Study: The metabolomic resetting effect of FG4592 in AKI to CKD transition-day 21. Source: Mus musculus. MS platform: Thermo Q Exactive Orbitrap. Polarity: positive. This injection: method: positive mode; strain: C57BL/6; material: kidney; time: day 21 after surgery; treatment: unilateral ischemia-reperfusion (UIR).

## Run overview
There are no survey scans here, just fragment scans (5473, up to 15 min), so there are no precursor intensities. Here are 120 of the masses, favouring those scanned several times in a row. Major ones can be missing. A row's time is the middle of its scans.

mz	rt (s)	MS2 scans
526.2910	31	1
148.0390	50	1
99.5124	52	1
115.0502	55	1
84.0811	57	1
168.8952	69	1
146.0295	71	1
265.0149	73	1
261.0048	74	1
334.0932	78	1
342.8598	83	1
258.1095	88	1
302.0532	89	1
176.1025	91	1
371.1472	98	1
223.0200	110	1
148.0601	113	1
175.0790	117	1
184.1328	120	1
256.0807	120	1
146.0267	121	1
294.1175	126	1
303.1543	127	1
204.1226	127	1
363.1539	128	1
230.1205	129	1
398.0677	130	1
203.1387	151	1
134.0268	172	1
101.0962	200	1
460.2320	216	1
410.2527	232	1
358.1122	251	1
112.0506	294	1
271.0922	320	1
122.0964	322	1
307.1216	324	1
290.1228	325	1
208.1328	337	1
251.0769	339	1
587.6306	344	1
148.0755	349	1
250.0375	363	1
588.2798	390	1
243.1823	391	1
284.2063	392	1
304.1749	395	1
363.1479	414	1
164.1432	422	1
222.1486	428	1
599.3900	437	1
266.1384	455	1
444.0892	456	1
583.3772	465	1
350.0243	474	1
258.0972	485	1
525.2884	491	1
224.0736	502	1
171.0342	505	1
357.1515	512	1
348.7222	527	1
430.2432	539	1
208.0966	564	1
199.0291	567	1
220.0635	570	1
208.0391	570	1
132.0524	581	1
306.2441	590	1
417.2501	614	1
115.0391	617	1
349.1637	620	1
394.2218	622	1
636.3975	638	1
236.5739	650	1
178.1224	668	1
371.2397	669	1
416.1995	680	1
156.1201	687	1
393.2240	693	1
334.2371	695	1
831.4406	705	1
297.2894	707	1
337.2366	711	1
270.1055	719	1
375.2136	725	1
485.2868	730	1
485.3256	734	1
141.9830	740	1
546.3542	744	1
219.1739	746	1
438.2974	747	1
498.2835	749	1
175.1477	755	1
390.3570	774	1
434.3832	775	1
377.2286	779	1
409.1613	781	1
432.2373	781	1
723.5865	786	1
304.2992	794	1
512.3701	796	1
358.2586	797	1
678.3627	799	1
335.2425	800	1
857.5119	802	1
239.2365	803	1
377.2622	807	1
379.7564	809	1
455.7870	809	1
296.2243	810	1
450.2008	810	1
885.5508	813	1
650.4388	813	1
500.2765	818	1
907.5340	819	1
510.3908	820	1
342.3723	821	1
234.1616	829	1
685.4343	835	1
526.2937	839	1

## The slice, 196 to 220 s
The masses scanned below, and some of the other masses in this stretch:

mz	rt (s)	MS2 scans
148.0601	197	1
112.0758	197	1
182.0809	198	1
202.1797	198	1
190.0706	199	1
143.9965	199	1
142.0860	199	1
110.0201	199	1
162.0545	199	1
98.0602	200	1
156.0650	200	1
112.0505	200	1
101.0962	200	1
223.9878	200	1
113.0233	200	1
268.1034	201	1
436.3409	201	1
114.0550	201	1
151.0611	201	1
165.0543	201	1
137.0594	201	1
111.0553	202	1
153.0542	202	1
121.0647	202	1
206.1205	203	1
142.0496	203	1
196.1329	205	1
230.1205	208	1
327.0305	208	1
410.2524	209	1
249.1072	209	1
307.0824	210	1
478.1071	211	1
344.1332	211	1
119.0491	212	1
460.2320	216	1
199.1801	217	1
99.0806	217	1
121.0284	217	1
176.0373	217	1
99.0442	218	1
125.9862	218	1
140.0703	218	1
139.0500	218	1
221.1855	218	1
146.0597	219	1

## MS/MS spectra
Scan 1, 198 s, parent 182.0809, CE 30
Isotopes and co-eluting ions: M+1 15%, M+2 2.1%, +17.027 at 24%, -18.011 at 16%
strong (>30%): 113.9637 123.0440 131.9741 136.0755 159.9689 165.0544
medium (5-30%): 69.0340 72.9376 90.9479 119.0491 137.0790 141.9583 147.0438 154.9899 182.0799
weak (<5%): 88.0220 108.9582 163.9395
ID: C9H11NO3, seen as [M+H]+; assigned to Tyrosine, NC(Cc1ccc(O)cc1)C(=O)O.

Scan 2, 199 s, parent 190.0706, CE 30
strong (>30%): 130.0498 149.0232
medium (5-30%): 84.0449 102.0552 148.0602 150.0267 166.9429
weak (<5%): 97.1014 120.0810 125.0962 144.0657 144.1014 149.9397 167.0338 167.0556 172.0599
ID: Tentative composition C7H12NO5+. This spectrum alone may not be enough to confirm it. Much of the strong signal is not assigned to this ion. The spectrum may be mixed.

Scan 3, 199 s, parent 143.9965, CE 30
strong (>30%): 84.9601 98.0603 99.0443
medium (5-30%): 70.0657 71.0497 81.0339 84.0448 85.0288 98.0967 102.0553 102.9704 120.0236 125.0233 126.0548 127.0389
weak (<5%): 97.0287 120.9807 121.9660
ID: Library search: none. No confident formula. Low-mass fragments fit 81.0339 C5H5O+. The spectrum may be mixed.

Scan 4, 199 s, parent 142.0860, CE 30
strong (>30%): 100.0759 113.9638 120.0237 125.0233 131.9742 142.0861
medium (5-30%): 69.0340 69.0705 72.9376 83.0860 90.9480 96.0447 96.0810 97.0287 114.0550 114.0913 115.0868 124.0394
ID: Ion formula C7H12NO2+; adduct and structure open. The spectrum may be mixed.

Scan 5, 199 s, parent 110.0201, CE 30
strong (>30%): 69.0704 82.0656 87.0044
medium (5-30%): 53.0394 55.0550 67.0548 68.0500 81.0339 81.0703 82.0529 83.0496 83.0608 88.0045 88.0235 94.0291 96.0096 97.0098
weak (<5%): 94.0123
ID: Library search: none. No confident formula. The spectrum may be mixed.

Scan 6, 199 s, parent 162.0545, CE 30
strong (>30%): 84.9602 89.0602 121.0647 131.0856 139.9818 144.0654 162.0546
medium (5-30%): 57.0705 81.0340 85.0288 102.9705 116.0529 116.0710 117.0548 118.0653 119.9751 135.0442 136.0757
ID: Tentative composition C9H8NO2+. Much of the strong signal is not assigned to this ion. The spectrum may be mixed.

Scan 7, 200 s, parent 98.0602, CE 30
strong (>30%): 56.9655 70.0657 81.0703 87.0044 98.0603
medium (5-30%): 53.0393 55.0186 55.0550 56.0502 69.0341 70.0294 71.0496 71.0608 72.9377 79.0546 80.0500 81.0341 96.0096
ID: Tentative composition C5H8NO+. Possibly formed in the source. The spectrum may be mixed.

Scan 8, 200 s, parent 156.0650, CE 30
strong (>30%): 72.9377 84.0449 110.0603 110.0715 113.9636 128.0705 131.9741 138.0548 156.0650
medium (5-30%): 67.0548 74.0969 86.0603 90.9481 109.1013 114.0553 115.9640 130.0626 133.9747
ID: Tentative composition C7H10NO3+. Another ion of the same compound would help confirm this. The spectrum may be mixed.

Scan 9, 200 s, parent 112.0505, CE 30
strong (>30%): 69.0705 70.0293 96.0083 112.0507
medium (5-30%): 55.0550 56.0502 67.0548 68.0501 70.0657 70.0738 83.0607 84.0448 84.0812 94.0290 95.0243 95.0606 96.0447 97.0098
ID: C4H6N3O+; most likely C4H5N3O as [M+H]+. No structure assigned. The spectrum may be mixed.

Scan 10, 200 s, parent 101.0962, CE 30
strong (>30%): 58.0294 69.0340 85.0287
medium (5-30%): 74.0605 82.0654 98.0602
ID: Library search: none. No confident formula. The spectrum may be mixed.

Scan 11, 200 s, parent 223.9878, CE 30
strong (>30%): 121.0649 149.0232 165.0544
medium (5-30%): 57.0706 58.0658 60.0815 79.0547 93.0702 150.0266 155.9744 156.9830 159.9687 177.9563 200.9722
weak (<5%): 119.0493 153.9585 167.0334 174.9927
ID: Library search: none. No confident formula. The spectrum may be mixed.

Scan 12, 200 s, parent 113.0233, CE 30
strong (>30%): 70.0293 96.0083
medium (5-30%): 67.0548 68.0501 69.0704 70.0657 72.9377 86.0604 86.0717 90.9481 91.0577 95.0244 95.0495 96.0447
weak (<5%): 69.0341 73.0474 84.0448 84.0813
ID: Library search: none. No confident formula. The spectrum may be mixed.

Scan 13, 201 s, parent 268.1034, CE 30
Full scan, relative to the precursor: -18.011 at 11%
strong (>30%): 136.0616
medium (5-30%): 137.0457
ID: C10H13N5O4, seen as [M+H]+; assigned to Adenosine, Nc1ncnc2c1ncn2C1OC(CO)C(O)C1O. Class: Purine nucleosides.
Chance of each structure for C10H13N5O4 [M+H]+: Adenosine, Nc1ncnc2c1ncn2C1OC(CO)C(O)C1O 0.92 | something else 0.08
Peak formulas, by exact mass: 136.0616: C5H6N5+ protonated adenine | 137.0457: C5H5N4O+

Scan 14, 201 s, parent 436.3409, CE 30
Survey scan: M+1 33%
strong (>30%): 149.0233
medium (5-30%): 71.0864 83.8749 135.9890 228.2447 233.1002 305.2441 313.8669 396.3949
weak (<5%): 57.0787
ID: Tentative composition C26H46NO4+. Class: Benzene and substituted derivatives.
Chance of each structure for C26H42O4 [M+NH4]+: Dinonyl phthalate, CCCCCCCCCOC(=O)c1ccccc1C(=O)OCCCCCCCCC 0.13 | Octyl decyl phthalate, CCCCCCCCCCOC(=O)c1ccccc1C(=O)OCCCCCCCC 0.05 | 2-(16-methylheptadecan-5-yloxycarbonyl)benzoic acid, CCCCC(CCCCCCCCCCC(C)C)OC(=O)c1ccccc1C(=O)O 0.05 | 2-(5-ethylhexadecan-6-yloxycarbonyl)benzoic acid, CCCCCCCCCCC(OC(=O)c1ccccc1C(=O)O)C(CC)CCCC 0.04 | 2-octadecan-5-yloxycarbonylbenzoic acid, CCCCCCCCCCCCCC(CCCC)OC(=O)c1ccccc1C(=O)O 0.04 | something else 0.69
Peak formulas, by exact mass: 71.0864: C5H11+ | 149.0233: C8H5O3+

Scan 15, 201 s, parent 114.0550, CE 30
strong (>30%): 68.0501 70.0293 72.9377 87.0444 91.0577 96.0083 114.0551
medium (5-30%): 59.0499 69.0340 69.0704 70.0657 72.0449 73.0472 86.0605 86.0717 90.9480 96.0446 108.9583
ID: C5H8NO2+; most likely C5H7NO2 as [M+H]+. No structure assigned. The spectrum may be mixed.

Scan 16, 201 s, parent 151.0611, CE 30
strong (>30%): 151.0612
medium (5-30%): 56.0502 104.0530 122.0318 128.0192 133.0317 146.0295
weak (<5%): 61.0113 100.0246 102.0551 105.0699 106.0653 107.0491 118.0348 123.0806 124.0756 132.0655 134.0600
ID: Tentative composition C6H7N4O+. This spectrum alone may not be enough to confirm it. The spectrum may be mixed.

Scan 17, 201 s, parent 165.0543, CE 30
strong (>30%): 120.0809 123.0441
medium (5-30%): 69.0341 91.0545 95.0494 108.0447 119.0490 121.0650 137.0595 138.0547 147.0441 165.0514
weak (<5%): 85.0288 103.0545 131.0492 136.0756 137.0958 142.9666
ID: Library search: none. No confident formula. Precursor loses C2H2O to 123.0441. Low-mass fragments fit 123.0441 C7H7O2+, 121.0650 C8H9O+, 108.0447 C6H6NO+, 95.0494 C6H7O+, 91.0545 C7H7+, 69.0341 C4H5O+. The spectrum may be mixed.

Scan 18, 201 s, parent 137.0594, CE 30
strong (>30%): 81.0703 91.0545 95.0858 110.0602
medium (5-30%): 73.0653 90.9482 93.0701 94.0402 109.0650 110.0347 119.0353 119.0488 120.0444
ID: C8H9O2+; most likely C8H8O2 as [M+H]+. No structure assigned. The spectrum may be mixed.

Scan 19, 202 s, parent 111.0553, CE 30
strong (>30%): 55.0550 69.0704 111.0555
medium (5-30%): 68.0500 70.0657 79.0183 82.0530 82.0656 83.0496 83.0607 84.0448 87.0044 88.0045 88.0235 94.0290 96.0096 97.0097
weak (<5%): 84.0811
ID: Tentative composition C5H7N2O+. This spectrum alone may not be enough to confirm it. The spectrum may be mixed.

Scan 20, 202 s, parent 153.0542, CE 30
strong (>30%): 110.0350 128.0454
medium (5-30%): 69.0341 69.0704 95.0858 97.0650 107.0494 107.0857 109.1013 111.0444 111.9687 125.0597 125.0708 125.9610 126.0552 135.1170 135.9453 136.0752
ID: C8H9O3+; most likely C8H8O3 as [M+H]+. No structure assigned. The spectrum may be mixed.

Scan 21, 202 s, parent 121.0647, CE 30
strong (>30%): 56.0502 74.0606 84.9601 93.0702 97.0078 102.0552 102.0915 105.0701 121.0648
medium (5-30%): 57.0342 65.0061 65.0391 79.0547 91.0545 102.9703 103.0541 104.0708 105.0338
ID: Tentative composition C8H9O+. This spectrum alone may not be enough to confirm it. The spectrum may be mixed.

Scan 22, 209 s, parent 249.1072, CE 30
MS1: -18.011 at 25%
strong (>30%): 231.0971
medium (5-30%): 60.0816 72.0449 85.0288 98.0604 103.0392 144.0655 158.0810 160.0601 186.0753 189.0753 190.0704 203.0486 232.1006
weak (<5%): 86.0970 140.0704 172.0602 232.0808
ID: C9H17N2O6+; most likely C9H16N2O6 as [M+H]+. No structure assigned.
Peak formulas, by exact mass: 60.0816: C3H10N+ | 72.0449: C3H6NO+ | 85.0288: C4H5O2+ | 98.0604: C5H8NO+ | 103.0392: C4H7O3+ | 144.0655: C6H10NO3+ | 158.0810: C7H12NO3+ (C2H5NO3 lost) | 160.0601: C6H10NO4+ (C3H7NO2 lost) | 172.0602: C7H10NO4+ (C2H7NO2 lost) | 189.0753: C8H13O5+ (CH4N2O lost) | 190.0704: C7H12NO5+ (C2H5NO lost) | 231.0971: C9H15N2O5+ (H2O lost)

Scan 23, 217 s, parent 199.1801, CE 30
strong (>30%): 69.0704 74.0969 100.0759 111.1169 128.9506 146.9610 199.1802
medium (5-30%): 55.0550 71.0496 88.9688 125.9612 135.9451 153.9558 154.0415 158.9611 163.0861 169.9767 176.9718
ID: C11H23N2O+; most likely C11H22N2O as [M+H]+. No structure assigned. The spectrum may be mixed.
Peak formulas, by exact mass: 55.0550: C4H7+ | 69.0704: C5H9+ | 71.0496: C4H7O+ | 74.0969: C4H12N+ | 100.0759: C5H10NO+ (C6H13N lost) | 111.1169: C8H15+ (C3H8N2O lost) | 199.1802: precursor

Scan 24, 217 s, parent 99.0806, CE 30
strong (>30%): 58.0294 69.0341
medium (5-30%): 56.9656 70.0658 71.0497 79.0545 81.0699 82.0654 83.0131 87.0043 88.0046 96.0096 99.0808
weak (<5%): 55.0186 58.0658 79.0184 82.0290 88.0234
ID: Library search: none. No confident formula. Low-mass fragments fit 81.0699 C6H9+, 71.0497 C4H7O+, 70.0658 C4H8N+, 69.0341 C4H5O+. The spectrum may be mixed.

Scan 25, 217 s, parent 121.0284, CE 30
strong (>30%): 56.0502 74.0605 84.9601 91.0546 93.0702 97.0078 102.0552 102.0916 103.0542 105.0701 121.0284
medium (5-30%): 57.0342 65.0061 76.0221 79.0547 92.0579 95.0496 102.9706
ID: Tentative composition C7H5O2+. This spectrum alone may not be enough to confirm it. Much of the strong signal is not assigned to this ion. The spectrum may be mixed.

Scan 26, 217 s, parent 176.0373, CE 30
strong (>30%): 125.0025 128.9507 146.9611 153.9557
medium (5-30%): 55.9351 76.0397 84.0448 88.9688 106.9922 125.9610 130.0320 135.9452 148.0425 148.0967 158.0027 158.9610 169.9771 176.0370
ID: Tentative composition C6H10NO3S+. This spectrum alone may not be enough to confirm it. Much of the strong signal is not assigned to this ion. The spectrum may be mixed.

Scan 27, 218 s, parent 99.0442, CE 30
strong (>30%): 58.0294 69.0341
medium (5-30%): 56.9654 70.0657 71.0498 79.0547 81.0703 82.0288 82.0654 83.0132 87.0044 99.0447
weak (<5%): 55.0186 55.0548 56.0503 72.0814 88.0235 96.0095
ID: Ion formula C5H7O2+; adduct and structure open. Possibly formed in the source. The spectrum may be mixed.

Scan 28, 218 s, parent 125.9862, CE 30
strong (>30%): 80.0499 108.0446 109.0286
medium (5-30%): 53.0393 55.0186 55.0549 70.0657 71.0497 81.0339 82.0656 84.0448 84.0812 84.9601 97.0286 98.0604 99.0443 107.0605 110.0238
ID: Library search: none. No confident formula. The spectrum may be mixed.

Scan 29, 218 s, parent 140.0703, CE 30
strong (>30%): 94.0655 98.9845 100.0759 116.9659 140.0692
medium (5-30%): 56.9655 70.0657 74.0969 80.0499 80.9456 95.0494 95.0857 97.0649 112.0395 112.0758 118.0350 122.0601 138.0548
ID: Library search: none. No confident formula. Precursor loses CH2O2 to 94.0655. Low-mass fragments fit 122.0601 C7H8NO+, 112.0758 C6H10NO+, 112.0395 C5H6NO2+, 100.0759 C5H10NO+, 97.0649 C6H9O+, 95.0494 C6H7O+, 94.0655 C6H8N+, 80.0499 C5H6N+, 74.0969 C4H12N+, 70.0657 C4H8N+. The spectrum may be mixed.

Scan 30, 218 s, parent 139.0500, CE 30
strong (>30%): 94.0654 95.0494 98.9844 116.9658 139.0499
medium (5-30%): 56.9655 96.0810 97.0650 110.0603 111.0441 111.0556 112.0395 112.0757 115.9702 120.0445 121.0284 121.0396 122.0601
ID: C6H7N2O2+; most likely C6H6N2O2 as [M+H]+. No structure assigned. The spectrum may be mixed.

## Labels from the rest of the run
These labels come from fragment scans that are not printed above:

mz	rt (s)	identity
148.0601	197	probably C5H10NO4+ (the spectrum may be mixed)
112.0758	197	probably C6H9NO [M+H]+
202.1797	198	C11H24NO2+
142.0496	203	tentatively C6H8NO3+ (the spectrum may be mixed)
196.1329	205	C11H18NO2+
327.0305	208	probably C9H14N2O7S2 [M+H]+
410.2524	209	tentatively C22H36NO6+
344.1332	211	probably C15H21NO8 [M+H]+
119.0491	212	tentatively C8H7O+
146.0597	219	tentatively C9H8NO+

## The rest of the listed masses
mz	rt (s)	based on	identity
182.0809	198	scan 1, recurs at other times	likely Tyrosine, C9H11NO3 [M+H]+ (perhaps background, or a peak's tail)
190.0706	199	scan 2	tentatively C7H12NO5+ (the spectrum may be mixed)
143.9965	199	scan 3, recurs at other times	unassigned (perhaps background, or a peak's tail)
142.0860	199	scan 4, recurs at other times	probably C7H12NO2+ (the spectrum may be mixed) (perhaps background, or a peak's tail)
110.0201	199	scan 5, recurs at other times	unassigned (perhaps background, or a peak's tail)
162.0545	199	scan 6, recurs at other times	tentatively C9H8NO2+ (the spectrum may be mixed) (perhaps background, or a peak's tail)
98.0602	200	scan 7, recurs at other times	tentatively C5H8NO+ (the spectrum may be mixed) (perhaps background, or a peak's tail)
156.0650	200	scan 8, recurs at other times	tentatively C7H10NO3+ (the spectrum may be mixed) (perhaps background, or a peak's tail)
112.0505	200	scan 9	probably C4H5N3O [M+H]+ (the spectrum may be mixed)
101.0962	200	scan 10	unassigned
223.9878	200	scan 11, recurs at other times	unassigned (perhaps background, or a peak's tail)
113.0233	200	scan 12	unassigned
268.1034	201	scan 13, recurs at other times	Adenosine, C10H13N5O4 [M+H]+ (perhaps background, or a peak's tail)
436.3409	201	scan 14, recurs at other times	tentatively C26H46NO4+ (perhaps background, or a peak's tail)
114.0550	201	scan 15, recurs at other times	probably C5H7NO2 [M+H]+ (the spectrum may be mixed) (perhaps background, or a peak's tail)
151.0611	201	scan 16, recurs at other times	tentatively C6H7N4O+ (the spectrum may be mixed) (perhaps background, or a peak's tail)
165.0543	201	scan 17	unassigned
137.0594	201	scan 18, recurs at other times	probably C8H8O2 [M+H]+ (the spectrum may be mixed) (perhaps background, or a peak's tail)
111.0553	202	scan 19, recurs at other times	tentatively C5H7N2O+ (the spectrum may be mixed) (perhaps background, or a peak's tail)
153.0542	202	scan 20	probably C8H8O3 [M+H]+ (the spectrum may be mixed)
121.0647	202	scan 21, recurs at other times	tentatively C8H9O+ (the spectrum may be mixed) (perhaps background, or a peak's tail)
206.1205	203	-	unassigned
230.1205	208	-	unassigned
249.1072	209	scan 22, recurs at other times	probably C9H16N2O6 [M+H]+ (perhaps background, or a peak's tail)
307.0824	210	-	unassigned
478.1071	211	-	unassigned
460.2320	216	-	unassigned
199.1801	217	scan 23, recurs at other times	probably C11H22N2O [M+H]+ (the spectrum may be mixed) (perhaps background, or a peak's tail)
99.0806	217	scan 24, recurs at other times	unassigned (perhaps background, or a peak's tail)
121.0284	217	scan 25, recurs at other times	tentatively C7H5O2+ (the spectrum may be mixed) (perhaps background, or a peak's tail)
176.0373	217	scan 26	tentatively C6H10NO3S+ (the spectrum may be mixed)
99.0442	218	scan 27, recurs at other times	probably C5H7O2+ (the spectrum may be mixed) (perhaps background, or a peak's tail)
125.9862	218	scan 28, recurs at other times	unassigned (perhaps background, or a peak's tail)
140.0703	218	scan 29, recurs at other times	unassigned (perhaps background, or a peak's tail)
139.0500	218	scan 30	probably C6H6N2O2 [M+H]+ (the spectrum may be mixed)
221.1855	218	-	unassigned